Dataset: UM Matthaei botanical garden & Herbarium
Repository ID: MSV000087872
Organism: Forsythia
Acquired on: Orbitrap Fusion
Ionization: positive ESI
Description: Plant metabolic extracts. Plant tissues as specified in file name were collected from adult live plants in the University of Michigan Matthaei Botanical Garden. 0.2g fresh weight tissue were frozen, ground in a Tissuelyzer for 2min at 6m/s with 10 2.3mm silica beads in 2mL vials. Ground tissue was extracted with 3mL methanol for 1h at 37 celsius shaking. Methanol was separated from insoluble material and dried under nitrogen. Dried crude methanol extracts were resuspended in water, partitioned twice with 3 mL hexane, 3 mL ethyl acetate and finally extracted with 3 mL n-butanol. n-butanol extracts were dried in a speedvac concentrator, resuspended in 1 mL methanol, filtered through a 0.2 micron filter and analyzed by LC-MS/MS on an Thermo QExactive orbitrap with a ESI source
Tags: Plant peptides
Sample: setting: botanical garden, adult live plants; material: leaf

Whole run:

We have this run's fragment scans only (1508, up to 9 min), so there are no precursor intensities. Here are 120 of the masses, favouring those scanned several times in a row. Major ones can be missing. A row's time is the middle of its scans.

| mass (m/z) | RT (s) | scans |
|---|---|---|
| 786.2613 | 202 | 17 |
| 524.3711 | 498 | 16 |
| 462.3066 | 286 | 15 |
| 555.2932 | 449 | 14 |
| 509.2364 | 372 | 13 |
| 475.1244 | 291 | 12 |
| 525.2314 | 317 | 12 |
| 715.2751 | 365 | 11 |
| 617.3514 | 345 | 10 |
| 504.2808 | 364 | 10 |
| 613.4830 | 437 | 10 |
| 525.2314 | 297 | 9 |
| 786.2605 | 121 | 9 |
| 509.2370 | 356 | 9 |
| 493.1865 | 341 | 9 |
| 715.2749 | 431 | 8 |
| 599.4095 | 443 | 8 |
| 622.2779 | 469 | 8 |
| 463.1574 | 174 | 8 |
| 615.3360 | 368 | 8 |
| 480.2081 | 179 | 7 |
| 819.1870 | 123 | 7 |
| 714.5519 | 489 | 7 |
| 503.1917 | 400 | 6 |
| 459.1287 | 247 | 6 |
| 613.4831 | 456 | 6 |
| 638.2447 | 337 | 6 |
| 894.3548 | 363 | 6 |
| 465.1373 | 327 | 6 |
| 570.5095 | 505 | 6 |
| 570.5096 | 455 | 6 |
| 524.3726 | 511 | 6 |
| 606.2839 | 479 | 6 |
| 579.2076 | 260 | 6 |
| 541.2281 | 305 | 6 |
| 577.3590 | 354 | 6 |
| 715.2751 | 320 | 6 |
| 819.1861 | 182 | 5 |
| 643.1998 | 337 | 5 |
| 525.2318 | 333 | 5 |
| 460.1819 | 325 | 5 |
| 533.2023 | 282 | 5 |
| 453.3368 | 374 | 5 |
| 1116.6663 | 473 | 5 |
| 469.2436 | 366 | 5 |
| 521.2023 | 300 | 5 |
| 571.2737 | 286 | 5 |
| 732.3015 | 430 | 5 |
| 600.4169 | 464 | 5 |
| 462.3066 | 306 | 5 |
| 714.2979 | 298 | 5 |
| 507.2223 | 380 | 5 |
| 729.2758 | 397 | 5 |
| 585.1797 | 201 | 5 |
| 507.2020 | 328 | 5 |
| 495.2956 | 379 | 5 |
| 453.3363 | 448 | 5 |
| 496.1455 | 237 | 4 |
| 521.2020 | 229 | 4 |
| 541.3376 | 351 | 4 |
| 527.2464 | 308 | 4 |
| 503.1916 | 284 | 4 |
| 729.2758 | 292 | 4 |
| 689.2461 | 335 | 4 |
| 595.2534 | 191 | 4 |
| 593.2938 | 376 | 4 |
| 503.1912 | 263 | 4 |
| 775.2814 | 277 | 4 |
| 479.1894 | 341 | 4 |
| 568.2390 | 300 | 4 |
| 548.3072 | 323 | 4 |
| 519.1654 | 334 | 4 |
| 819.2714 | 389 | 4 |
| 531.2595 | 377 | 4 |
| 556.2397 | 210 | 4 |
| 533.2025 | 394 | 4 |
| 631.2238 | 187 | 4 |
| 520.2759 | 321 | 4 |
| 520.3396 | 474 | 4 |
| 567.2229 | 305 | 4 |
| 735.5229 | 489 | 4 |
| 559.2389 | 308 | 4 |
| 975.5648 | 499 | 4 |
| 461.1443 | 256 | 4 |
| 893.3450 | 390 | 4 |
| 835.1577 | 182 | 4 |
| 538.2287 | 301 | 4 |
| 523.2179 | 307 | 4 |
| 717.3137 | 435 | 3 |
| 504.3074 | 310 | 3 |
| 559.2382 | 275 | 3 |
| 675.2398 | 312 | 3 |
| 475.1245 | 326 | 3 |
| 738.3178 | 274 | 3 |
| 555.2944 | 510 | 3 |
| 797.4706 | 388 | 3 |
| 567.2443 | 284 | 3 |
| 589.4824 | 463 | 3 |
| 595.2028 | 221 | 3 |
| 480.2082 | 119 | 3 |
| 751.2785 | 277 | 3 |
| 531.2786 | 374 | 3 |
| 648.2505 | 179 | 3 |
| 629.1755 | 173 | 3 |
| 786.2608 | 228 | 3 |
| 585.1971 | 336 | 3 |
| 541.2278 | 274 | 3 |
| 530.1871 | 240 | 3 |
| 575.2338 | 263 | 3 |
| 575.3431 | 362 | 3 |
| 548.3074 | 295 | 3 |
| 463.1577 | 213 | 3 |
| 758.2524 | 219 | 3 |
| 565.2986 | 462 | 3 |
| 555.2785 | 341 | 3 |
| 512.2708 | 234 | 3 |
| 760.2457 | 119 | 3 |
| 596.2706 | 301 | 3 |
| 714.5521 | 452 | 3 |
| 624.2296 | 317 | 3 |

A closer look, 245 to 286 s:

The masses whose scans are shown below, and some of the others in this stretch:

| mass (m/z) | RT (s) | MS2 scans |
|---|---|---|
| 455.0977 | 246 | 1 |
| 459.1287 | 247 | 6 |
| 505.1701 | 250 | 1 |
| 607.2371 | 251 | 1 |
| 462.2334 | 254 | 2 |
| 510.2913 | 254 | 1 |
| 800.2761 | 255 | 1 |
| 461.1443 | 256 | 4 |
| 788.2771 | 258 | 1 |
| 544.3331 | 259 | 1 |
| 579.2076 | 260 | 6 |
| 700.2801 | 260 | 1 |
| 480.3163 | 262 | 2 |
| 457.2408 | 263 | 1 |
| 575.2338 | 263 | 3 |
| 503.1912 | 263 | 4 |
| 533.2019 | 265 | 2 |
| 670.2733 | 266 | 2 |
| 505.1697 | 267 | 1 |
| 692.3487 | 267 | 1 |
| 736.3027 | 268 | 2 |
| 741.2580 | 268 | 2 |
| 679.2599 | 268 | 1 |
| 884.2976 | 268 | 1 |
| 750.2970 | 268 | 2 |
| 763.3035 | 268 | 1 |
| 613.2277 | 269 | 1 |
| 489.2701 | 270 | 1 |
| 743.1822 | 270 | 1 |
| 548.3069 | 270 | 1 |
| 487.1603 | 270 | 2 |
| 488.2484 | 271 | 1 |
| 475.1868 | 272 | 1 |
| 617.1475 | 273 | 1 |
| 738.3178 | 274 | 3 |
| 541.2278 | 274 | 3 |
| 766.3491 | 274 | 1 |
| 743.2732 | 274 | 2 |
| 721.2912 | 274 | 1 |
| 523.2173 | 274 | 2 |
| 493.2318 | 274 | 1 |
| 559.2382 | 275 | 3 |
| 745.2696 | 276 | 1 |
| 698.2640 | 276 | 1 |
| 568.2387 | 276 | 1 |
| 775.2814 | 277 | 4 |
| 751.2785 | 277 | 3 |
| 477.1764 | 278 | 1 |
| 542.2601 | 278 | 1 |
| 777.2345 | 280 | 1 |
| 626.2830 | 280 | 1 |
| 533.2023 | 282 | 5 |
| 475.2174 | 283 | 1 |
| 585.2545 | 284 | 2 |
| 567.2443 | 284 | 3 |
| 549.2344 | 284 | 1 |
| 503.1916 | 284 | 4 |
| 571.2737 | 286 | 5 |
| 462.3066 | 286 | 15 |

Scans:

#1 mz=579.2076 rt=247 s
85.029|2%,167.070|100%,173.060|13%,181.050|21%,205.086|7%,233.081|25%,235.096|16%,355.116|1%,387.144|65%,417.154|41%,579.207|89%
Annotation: Ion formula C28H35O13+; adduct and structure open. Estimated probability 1.00.
Fragment ions: m/z 167.070 C9H11O3+; m/z 173.060 C11H9O2+; m/z 181.050 C9H9O4+; m/z 205.086 C12H13O3+; m/z 233.081 C13H13O4+; m/z 235.096 C13H15O4+; m/z 387.144 C21H23O7+; m/z 417.154 C22H25O8+; m/z 579.207 C28H35O13+ (precursor)

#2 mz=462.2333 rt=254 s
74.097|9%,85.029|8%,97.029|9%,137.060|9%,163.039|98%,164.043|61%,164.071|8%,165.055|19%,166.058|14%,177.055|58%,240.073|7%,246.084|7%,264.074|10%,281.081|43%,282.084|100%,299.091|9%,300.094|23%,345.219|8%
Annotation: Ion formula C21H36NO10+; adduct and structure open. A better scan would help confirm this.

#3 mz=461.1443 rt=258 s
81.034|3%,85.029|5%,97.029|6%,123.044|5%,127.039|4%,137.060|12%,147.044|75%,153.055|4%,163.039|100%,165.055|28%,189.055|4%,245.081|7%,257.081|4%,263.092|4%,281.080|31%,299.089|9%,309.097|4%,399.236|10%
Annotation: Ion formula C23H25O10+; adduct and structure open. Estimated probability 0.99.
Fragment ions: m/z 85.029 C4H5O2+; m/z 97.029 C5H5O2+; m/z 123.044 C7H7O2+; m/z 137.060 C8H9O2+; m/z 147.044 C9H7O2+; m/z 163.039 C9H7O3+; m/z 165.055 C9H9O3+; m/z 245.081 C14H13O4+; m/z 309.097 C15H17O7+

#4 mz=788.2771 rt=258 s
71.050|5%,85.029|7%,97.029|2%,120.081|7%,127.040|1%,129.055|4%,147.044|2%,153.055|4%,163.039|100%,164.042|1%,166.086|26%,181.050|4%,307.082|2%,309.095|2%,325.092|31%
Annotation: Small ions: 120.081 C8H10N+, 85.029 C4H5O2+, 71.050 C4H7O+.

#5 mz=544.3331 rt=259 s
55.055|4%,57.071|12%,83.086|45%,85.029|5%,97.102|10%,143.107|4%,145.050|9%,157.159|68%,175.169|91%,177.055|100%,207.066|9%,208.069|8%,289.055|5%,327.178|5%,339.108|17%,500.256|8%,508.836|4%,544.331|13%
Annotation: Small ions: 97.102 C7H13+, 85.029 C4H5O2+, 83.086 C6H11+.

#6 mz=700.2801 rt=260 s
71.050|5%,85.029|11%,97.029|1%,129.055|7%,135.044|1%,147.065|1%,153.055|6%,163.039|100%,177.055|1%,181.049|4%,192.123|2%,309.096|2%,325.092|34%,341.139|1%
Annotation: C32H46NO16+; most likely C32H42O16 as [M+NH4]+. No structure assigned. Estimated probability 0.99.
Fragment ions: m/z 71.050 C4H7O+; m/z 85.029 C4H5O2+; m/z 129.055 C6H9O3+; m/z 153.055 C8H9O3+; m/z 163.039 C9H7O3+; m/z 325.092 C15H17O8+

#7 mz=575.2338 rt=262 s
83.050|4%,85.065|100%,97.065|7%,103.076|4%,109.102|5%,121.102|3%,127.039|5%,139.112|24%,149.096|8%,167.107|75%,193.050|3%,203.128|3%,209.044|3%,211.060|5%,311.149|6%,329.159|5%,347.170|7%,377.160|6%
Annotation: C26H39O14+; most likely C26H38O14 as [M+H]+. No structure assigned. Estimated probability 0.96.
Fragment ions: m/z 85.065 C5H9O+; m/z 97.065 C6H9O+; m/z 109.102 C8H13+; m/z 127.039 C6H7O3+; m/z 139.112 C9H15O+; m/z 149.096 C10H13O+; m/z 167.107 C10H15O2+; m/z 211.060 C10H11O5+; m/z 311.149 C16H23O6+; m/z 347.170 C16H27O8+; m/z 377.160 C20H25O7+

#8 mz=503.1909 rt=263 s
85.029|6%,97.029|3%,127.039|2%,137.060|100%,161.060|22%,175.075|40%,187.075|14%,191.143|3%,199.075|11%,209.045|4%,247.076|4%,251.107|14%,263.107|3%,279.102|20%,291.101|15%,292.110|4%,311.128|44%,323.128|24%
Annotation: Ion formula C26H31O10+; adduct and structure open. Estimated probability 1.00.
Fragment ions: m/z 85.029 C4H5O2+; m/z 137.060 C8H9O2+; m/z 161.060 C10H9O2+; m/z 175.075 C11H11O2+; m/z 187.075 C12H11O2+; m/z 199.075 C13H11O2+; m/z 247.076 C17H11O2+; m/z 251.107 C17H15O2+; m/z 279.102 C18H15O3+; m/z 291.101 C19H15O3+; m/z 311.128 C19H19O4+; m/z 323.128 C20H19O4+

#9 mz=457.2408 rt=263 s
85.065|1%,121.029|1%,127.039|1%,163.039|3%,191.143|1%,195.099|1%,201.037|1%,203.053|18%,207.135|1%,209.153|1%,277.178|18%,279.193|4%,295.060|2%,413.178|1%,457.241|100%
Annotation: C21H38NaO9+; most likely C21H38O9 as [M+Na]+. No structure assigned. Estimated probability 0.97.
Fragment ions: m/z 85.065 C5H9O+; m/z 163.039 C9H7O3+; m/z 195.099 C9H16NaO3+; m/z 203.053 C6H12NaO6+; m/z 207.135 C11H20NaO2+; m/z 277.178 C15H26NaO3+; m/z 279.193 C15H28NaO3+; m/z 457.241 C21H38NaO9+ (precursor)

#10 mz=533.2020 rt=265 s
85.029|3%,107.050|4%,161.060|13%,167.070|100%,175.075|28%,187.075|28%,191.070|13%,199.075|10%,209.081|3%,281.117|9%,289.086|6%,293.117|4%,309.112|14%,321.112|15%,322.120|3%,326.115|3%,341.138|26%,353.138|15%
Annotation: [M+H-H2O]+ of C27H34O12; a weak lead is COc1cc(C2Oc3c(OC)cc(C=CCO)cc3C2COC2OC(CO)C(O)C(O)C2O)cc(OC)c1O or something close to it. Estimated probability 0.51.
Fragment ions: m/z 107.050 C7H7O+; m/z 161.060 C10H9O2+; m/z 167.070 C9H11O3+; m/z 175.075 C11H11O2+; m/z 187.075 C12H11O2+; m/z 191.070 C11H11O3+; m/z 199.075 C13H11O2+; m/z 281.117 C18H17O3+; m/z 289.086 C19H13O3+; m/z 309.112 C19H17O4+; m/z 321.112 C20H17O4+; m/z 341.138 C20H21O5+; m/z 353.138 C21H21O5+

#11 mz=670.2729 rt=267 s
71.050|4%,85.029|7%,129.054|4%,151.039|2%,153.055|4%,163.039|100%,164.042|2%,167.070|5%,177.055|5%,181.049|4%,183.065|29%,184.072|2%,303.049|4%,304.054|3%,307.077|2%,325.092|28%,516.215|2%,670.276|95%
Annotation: Ion formula probably C31H44NO15+. Estimated probability 0.64.
Fragment ions: m/z 85.029 C4H5O2+; m/z 129.054 C6H9O3+; m/z 163.039 C9H7O3+; m/z 167.070 C9H11O3+; m/z 177.055 C10H9O3+; m/z 183.065 C9H11O4+; m/z 325.092 C15H17O8+; m/z 670.276 C31H44NO15+ (precursor)

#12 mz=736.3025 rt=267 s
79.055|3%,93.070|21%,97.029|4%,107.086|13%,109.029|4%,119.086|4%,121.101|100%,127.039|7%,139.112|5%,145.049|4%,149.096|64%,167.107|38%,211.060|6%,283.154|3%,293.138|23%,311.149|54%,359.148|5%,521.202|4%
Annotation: C32H50NO18+; most likely C32H46O18 as [M+NH4]+. No structure assigned. Estimated probability 0.99.
Fragment ions: m/z 93.070 C7H9+; m/z 107.086 C8H11+; m/z 121.101 C9H13+; m/z 127.039 C6H7O3+; m/z 139.112 C9H15O+; m/z 145.049 C6H9O4+; m/z 149.096 C10H13O+; m/z 167.107 C10H15O2+; m/z 211.060 C10H11O5+; m/z 293.138 C16H21O5+; m/z 311.149 C16H23O6+

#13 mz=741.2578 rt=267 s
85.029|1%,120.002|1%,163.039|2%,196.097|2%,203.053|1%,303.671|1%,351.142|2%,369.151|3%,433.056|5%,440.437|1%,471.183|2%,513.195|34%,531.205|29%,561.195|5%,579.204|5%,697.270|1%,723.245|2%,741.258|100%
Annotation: Comes out with scan 12, and together they fit one molecule, C32H46O18, as [M+NH4]+ there and [M+Na]+ here. So this ion is probably C32H46NaO18+.
Fragment ions: m/z 85.029 C4H5O2+; m/z 163.039 C9H7O3+; m/z 351.142 C16H24NaO7+; m/z 513.195 C22H34NaO12+; m/z 531.205 C22H36NaO13+; m/z 561.195 C26H34NaO12+; m/z 741.258 C32H46NaO18+ (precursor)

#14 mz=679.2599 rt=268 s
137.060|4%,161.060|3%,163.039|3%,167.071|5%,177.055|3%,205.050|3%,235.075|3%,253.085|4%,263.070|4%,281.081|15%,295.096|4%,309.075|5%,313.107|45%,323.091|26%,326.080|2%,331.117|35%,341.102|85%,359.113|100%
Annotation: Ranked ion formulas (unconfirmed): C33H43O15+, score 0.88. Top candidate: [M+H]+ of C33H42O15. If C33H43O15+: fragments: 359.113 C19H19O7+, 341.102 C19H17O6+, 331.117 C18H19O6+, 323.091 C19H15O5+, 313.107 C18H17O5+, 281.081 C17H13O4+, 263.070 C17H11O3+, 167.071 C9H11O3+, 137.060 C8H9O2+.

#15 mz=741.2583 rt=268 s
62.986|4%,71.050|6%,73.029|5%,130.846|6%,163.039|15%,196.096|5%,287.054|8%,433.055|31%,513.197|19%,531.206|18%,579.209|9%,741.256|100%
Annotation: Comes out with scan 12, and the two masses fit one molecule, C32H46O18, as [M+NH4]+ there and [M+Na]+ here. The ion is then C32H46NaO18+.
Fragment ions: m/z 71.050 C4H7O+; m/z 73.029 C3H5O2+; m/z 163.039 C9H7O3+; m/z 287.054 C13H12NaO6+; m/z 531.206 C22H36NaO13+; m/z 579.209 C28H35O13+; m/z 741.256 C32H46NaO18+ (precursor)

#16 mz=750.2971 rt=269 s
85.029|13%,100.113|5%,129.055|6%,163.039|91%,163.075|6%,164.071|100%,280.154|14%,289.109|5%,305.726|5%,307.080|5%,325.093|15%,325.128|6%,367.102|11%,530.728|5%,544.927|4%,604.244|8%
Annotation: Ion formula probably C36H48NO16+. A better scan would help confirm this. Estimated probability 0.62.
Fragment ions: m/z 85.029 C4H5O2+; m/z 129.055 C6H9O3+; m/z 163.039 C9H7O3+; m/z 163.075 C10H11O2+; m/z 164.071 C9H10NO2+; m/z 289.109 C16H17O5+; m/z 325.093 C15H17O8+; m/z 325.128 C16H21O7+

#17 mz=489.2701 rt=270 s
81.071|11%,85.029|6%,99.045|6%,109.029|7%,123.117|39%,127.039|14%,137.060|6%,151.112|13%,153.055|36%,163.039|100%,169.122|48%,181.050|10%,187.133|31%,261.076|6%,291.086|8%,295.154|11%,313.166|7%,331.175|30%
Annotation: Ion formula probably C24H41O10+. Estimated probability 0.71.
Fragment ions: m/z 81.071 C6H9+; m/z 85.029 C4H5O2+; m/z 99.045 C5H7O2+; m/z 109.029 C6H5O2+; m/z 123.117 C9H15+; m/z 127.039 C6H7O3+; m/z 137.060 C8H9O2+; m/z 151.112 C10H15O+; m/z 153.055 C8H9O3+; m/z 163.039 C9H7O3+; m/z 169.122 C10H17O2+; m/z 181.050 C9H9O4+; m/z 187.133 C10H19O3+; m/z 261.076 C14H13O5+; m/z 295.154 C16H23O5+; m/z 313.166 C16H25O6+; m/z 331.175 C16H27O7+

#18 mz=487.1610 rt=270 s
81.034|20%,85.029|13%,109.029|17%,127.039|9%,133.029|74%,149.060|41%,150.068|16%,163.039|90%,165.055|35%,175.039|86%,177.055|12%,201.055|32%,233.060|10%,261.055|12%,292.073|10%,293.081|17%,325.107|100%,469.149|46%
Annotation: Ion formula probably C25H27O10+. Estimated probability 0.56.
Fragment ions: m/z 81.034 C5H5O+; m/z 85.029 C4H5O2+; m/z 109.029 C6H5O2+; m/z 127.039 C6H7O3+; m/z 133.029 C8H5O2+; m/z 149.060 C9H9O2+; m/z 150.068 C9H10O2+•; m/z 163.039 C9H7O3+; m/z 165.055 C9H9O3+; m/z 175.039 C10H7O3+; m/z 177.055 C10H9O3+; m/z 201.055 C12H9O3+; m/z 233.060 C16H9O2+; m/z 261.055 C17H9O3+; m/z 292.073 C18H12O4+•; m/z 293.081 C18H13O4+; m/z 325.107 C19H17O5+; m/z 469.149 C25H25O9+

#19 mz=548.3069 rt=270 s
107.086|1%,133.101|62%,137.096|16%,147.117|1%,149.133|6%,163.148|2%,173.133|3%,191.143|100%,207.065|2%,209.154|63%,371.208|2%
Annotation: Ion formula C26H46NO11+; adduct and structure open. Estimated probability 0.99. Class: Fatty Acyls.
Fragment ions: m/z 133.101 C10H13+; m/z 137.096 C9H13O+; m/z 149.133 C11H17+; m/z 191.143 C13H19O+; m/z 209.154 C13H21O2+

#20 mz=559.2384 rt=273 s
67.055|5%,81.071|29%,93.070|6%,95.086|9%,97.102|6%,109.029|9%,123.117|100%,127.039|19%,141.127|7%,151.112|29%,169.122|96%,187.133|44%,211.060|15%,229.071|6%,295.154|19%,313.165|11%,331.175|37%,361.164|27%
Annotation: C26H39O13+; most likely C26H38O13 as [M+H]+. No structure assigned. Estimated probability 0.97.
Fragment ions: m/z 67.055 C5H7+; m/z 81.071 C6H9+; m/z 93.070 C7H9+; m/z 95.086 C7H11+; m/z 97.102 C7H13+; m/z 109.029 C6H5O2+; m/z 123.117 C9H15+; m/z 127.039 C6H7O3+; m/z 141.127 C9H17O+; m/z 151.112 C10H15O+; m/z 169.122 C10H17O2+; m/z 187.133 C10H19O3+; m/z 211.060 C10H11O5+; m/z 229.071 C10H13O6+; m/z 295.154 C16H23O5+; m/z 313.165 C16H25O6+; m/z 331.175 C16H27O7+; m/z 361.164 C20H25O6+

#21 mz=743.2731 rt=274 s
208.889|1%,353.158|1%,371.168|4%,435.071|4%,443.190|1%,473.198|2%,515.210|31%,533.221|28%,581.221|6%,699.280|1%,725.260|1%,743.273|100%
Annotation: C32H48NaO18+; most likely C32H48O18 as [M+Na]+. No structure assigned. Estimated probability 0.98.
Fragment ions: m/z 371.168 C16H28NaO8+; m/z 515.210 C22H36NaO12+; m/z 533.221 C22H38NaO13+; m/z 581.221 C26H38NaO13+; m/z 743.273 C32H48NaO18+ (precursor)

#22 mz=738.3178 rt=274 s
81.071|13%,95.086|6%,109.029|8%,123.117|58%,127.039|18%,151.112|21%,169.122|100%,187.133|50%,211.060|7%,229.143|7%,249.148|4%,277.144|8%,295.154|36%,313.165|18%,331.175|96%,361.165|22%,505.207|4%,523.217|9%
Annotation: Comes out with scan 21, and the two masses fit one molecule, C32H48O18, as [M+Na]+ there and [M+NH4]+ here. So this ion is probably C32H52NO18+.
Fragment ions: m/z 81.071 C6H9+; m/z 95.086 C7H11+; m/z 109.029 C6H5O2+; m/z 123.117 C9H15+; m/z 127.039 C6H7O3+; m/z 151.112 C10H15O+; m/z 169.122 C10H17O2+; m/z 187.133 C10H19O3+; m/z 211.060 C10H11O5+; m/z 229.143 C12H21O4+; m/z 277.144 C16H21O4+; m/z 295.154 C16H23O5+; m/z 313.165 C16H25O6+; m/z 331.175 C16H27O7+; m/z 361.165 C20H25O6+

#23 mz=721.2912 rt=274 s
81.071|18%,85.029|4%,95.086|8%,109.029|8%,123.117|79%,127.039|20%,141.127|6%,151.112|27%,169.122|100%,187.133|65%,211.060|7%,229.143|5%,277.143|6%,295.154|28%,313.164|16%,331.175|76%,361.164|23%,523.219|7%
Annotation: Appears at about the same time as scan 21, and together they fit one molecule, C32H48O18, as [M+Na]+ there and [M+H]+ here. That would make the ion C32H49O18+.
Fragment ions: m/z 81.071 C6H9+; m/z 85.029 C4H5O2+; m/z 95.086 C7H11+; m/z 109.029 C6H5O2+; m/z 123.117 C9H15+; m/z 127.039 C6H7O3+; m/z 141.127 C9H17O+; m/z 151.112 C10H15O+; m/z 169.122 C10H17O2+; m/z 187.133 C10H19O3+; m/z 211.060 C10H11O5+; m/z 229.143 C12H21O4+; m/z 277.143 C16H21O4+; m/z 295.154 C16H23O5+; m/z 313.164 C16H25O6+; m/z 331.175 C16H27O7+; m/z 361.164 C20H25O6+; m/z 523.219 C26H35O11+

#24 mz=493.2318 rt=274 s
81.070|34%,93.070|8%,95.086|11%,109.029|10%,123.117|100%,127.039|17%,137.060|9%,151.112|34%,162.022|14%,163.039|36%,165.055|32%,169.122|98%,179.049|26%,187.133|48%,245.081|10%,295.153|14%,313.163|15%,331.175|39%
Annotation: Small ions: 127.039 C6H7O3+, 123.117 C9H15+, 109.029 C6H5O2+, 95.086 C7H11+, 93.070 C7H9+, 81.070 C6H9+.

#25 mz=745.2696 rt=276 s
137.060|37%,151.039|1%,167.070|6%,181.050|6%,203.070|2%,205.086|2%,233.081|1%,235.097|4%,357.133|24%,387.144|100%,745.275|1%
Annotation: Ranked ion formulas (unconfirmed): C37H45O16+, score 0.72. Top candidate: [M+H]+ of C37H44O16. If C37H45O16+: assigned product ions: 387.144 C21H23O7+, 357.133 C20H21O6+, 181.050 C9H9O4+, 167.070 C9H11O3+, 137.060 C8H9O2+.

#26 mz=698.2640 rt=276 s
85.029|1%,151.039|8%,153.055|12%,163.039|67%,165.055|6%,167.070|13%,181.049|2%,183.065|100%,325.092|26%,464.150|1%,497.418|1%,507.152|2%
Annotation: Ranked ion formulas (unconfirmed): C32H44NO16+, score 0.15. Small ions: 153.055 C8H9O3+.

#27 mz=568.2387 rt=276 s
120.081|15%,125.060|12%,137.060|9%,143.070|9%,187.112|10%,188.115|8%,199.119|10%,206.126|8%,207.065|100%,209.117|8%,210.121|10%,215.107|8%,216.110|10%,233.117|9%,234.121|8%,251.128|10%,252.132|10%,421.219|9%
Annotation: Ion formula probably C27H38NO12+. Estimated probability 0.83.
Fragment ions: m/z 125.060 C7H9O2+; m/z 137.060 C8H9O2+; m/z 143.070 C7H11O3+; m/z 187.112 C13H15O+; m/z 207.065 C11H11O4+; m/z 209.117 C12H17O3+; m/z 215.107 C14H15O2+; m/z 233.117 C14H17O3+; m/z 251.128 C14H19O4+

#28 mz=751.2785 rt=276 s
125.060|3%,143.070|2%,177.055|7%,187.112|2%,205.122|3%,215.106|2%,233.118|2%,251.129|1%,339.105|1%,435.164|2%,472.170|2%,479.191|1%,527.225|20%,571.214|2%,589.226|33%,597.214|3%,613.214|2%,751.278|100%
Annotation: C34H48NaO17+; most likely C34H48O17 as [M+Na]+. No structure assigned. Estimated probability 0.74.
Fragment ions: m/z 125.060 C7H9O2+; m/z 143.070 C7H11O3+; m/z 177.055 C10H9O3+; m/z 187.112 C13H15O+; m/z 205.122 C13H17O2+; m/z 233.118 C14H17O3+; m/z 251.129 C14H19O4+; m/z 435.164 C20H28NaO9+; m/z 527.225 C27H36NaO9+; m/z 589.226 C28H38NaO12+; m/z 751.278 C34H48NaO17+ (precursor)

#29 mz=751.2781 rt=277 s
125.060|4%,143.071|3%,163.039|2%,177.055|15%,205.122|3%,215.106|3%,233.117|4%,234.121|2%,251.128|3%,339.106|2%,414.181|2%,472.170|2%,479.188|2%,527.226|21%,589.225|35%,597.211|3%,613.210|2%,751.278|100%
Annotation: C34H48NaO17+; most likely C34H48O17 as [M+Na]+. No structure assigned. Estimated probability 0.74.
Fragment ions: m/z 125.060 C7H9O2+; m/z 143.071 C7H11O3+; m/z 163.039 C9H7O3+; m/z 177.055 C10H9O3+; m/z 205.122 C13H17O2+; m/z 233.117 C14H17O3+; m/z 251.128 C14H19O4+; m/z 339.106 C14H20NaO8+; m/z 527.226 C27H36NaO9+; m/z 589.225 C28H38NaO12+; m/z 613.210 C26H38NaO15+; m/z 751.278 C34H48NaO17+ (precursor)

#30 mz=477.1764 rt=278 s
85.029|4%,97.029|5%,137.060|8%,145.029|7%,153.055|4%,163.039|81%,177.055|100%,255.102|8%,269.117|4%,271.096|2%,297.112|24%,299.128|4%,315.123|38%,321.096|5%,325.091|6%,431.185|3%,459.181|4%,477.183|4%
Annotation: Ion formula probably C24H29O10+. Estimated probability 0.84.
Fragment ions: m/z 97.029 C5H5O2+; m/z 137.060 C8H9O2+; m/z 145.029 C9H5O2+; m/z 163.039 C9H7O3+; m/z 177.055 C10H9O3+; m/z 255.102 C16H15O3+; m/z 269.117 C17H17O3+; m/z 297.112 C18H17O4+; m/z 315.123 C18H19O5+

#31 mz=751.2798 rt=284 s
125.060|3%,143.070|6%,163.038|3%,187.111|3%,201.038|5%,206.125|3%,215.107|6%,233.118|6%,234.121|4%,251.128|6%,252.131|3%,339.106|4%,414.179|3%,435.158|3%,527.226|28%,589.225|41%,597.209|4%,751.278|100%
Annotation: C34H48NaO17+; most likely C34H48O17 as [M+Na]+. No structure assigned. Estimated probability 0.74.
Fragment ions: m/z 125.060 C7H9O2+; m/z 143.070 C7H11O3+; m/z 201.038 C6H10NaO6+; m/z 215.107 C14H15O2+; m/z 233.118 C14H17O3+; m/z 251.128 C14H19O4+; m/z 339.106 C14H20NaO8+; m/z 527.226 C27H36NaO9+; m/z 589.225 C28H38NaO12+; m/z 751.278 C34H48NaO17+ (precursor)

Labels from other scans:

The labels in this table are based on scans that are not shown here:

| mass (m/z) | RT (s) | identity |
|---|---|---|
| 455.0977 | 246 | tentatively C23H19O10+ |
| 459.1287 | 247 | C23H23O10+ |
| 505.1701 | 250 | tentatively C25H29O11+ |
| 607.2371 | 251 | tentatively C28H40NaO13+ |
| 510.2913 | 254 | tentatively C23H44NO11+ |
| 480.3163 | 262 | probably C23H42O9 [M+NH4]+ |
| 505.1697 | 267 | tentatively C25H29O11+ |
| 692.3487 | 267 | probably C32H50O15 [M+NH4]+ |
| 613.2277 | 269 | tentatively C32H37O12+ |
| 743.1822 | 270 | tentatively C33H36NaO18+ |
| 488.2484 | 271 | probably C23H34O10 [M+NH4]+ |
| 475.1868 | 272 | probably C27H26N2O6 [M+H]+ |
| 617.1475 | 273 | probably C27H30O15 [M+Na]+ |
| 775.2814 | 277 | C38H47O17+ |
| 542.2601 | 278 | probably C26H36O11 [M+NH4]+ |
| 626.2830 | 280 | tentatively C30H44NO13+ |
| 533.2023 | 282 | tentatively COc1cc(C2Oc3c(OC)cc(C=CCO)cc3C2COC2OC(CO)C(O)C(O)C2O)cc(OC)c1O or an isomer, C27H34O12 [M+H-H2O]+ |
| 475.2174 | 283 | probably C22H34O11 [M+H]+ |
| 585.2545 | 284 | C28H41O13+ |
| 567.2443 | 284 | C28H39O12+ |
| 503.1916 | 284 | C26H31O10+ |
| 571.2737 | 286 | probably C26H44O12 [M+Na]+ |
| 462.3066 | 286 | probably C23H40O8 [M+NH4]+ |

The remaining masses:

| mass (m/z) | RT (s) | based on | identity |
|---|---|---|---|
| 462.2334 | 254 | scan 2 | probably C21H36NO10+ |
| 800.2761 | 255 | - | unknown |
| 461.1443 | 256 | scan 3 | C23H25O10+ |
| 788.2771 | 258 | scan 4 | unknown |
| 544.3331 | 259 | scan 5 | unknown |
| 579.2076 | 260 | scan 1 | C28H35O13+ |
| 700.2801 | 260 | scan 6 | probably C32H42O16 [M+NH4]+ |
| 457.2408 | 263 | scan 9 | probably C21H38O9 [M+Na]+ |
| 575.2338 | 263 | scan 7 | probably C26H38O14 [M+H]+ |
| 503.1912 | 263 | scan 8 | C26H31O10+ |
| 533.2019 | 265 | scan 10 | tentatively COc1cc(C2Oc3c(OC)cc(C=CCO)cc3C2COC2OC(CO)C(O)C(O)C2O)cc(OC)c1O or an isomer, C27H34O12 [M+H-H2O]+ |
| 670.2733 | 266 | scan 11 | tentatively C31H44NO15+ |
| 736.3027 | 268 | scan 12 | probably C32H46O18 [M+NH4]+ |
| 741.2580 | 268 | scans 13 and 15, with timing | probably [M+Na]+ of the molecule that gives 736.3027 (C32H46O18) |
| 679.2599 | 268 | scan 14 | unknown |
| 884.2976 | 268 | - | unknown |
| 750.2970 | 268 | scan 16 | tentatively C36H48NO16+ |
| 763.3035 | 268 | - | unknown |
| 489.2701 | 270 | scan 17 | tentatively C24H41O10+ |
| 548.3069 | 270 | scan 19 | C26H46NO11+ |
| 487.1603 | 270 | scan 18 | tentatively C25H27O10+ |
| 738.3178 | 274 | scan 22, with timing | probably [M+NH4]+ of the molecule that gives 721.2912 (C32H48O18) |
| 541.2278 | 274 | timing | probably [M+H-H2O]+ of the molecule that gives 559.2382 (C26H38O13) |
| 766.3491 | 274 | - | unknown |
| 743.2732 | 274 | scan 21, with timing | probably [M+Na]+ of the molecule that gives 721.2912 (C32H48O18) |
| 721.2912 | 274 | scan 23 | probably C32H48O18 [M+H]+ |
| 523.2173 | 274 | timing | probably [M+H-2H2O]+ of the molecule that gives 559.2382 (C26H38O13) |
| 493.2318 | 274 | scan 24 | unknown |
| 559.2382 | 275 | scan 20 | probably C26H38O13 [M+H]+ |
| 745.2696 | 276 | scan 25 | unknown |
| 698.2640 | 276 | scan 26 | unknown |
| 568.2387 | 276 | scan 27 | tentatively C27H38NO12+ |
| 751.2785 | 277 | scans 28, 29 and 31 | probably C34H48O17 [M+Na]+ |
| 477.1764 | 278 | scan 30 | tentatively C24H29O10+ |
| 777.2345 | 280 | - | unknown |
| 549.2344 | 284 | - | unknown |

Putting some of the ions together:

- At 268 s, 2 masses probably come from one molecule, C32H46O18: 736.3027 [M+NH4]+ and 741.2580 [M+Na]+.
- At 274 s, 3 masses probably come from one molecule, C32H48O18: 721.2912 [M+H]+, 743.2732 [M+Na]+ and 738.3178 [M+NH4]+.
- At 275 s, 3 masses probably come from one molecule, C26H38O13: 559.2382 [M+H]+, 541.2278 [M+H-H2O]+ and 523.2173 [M+H-2H2O]+.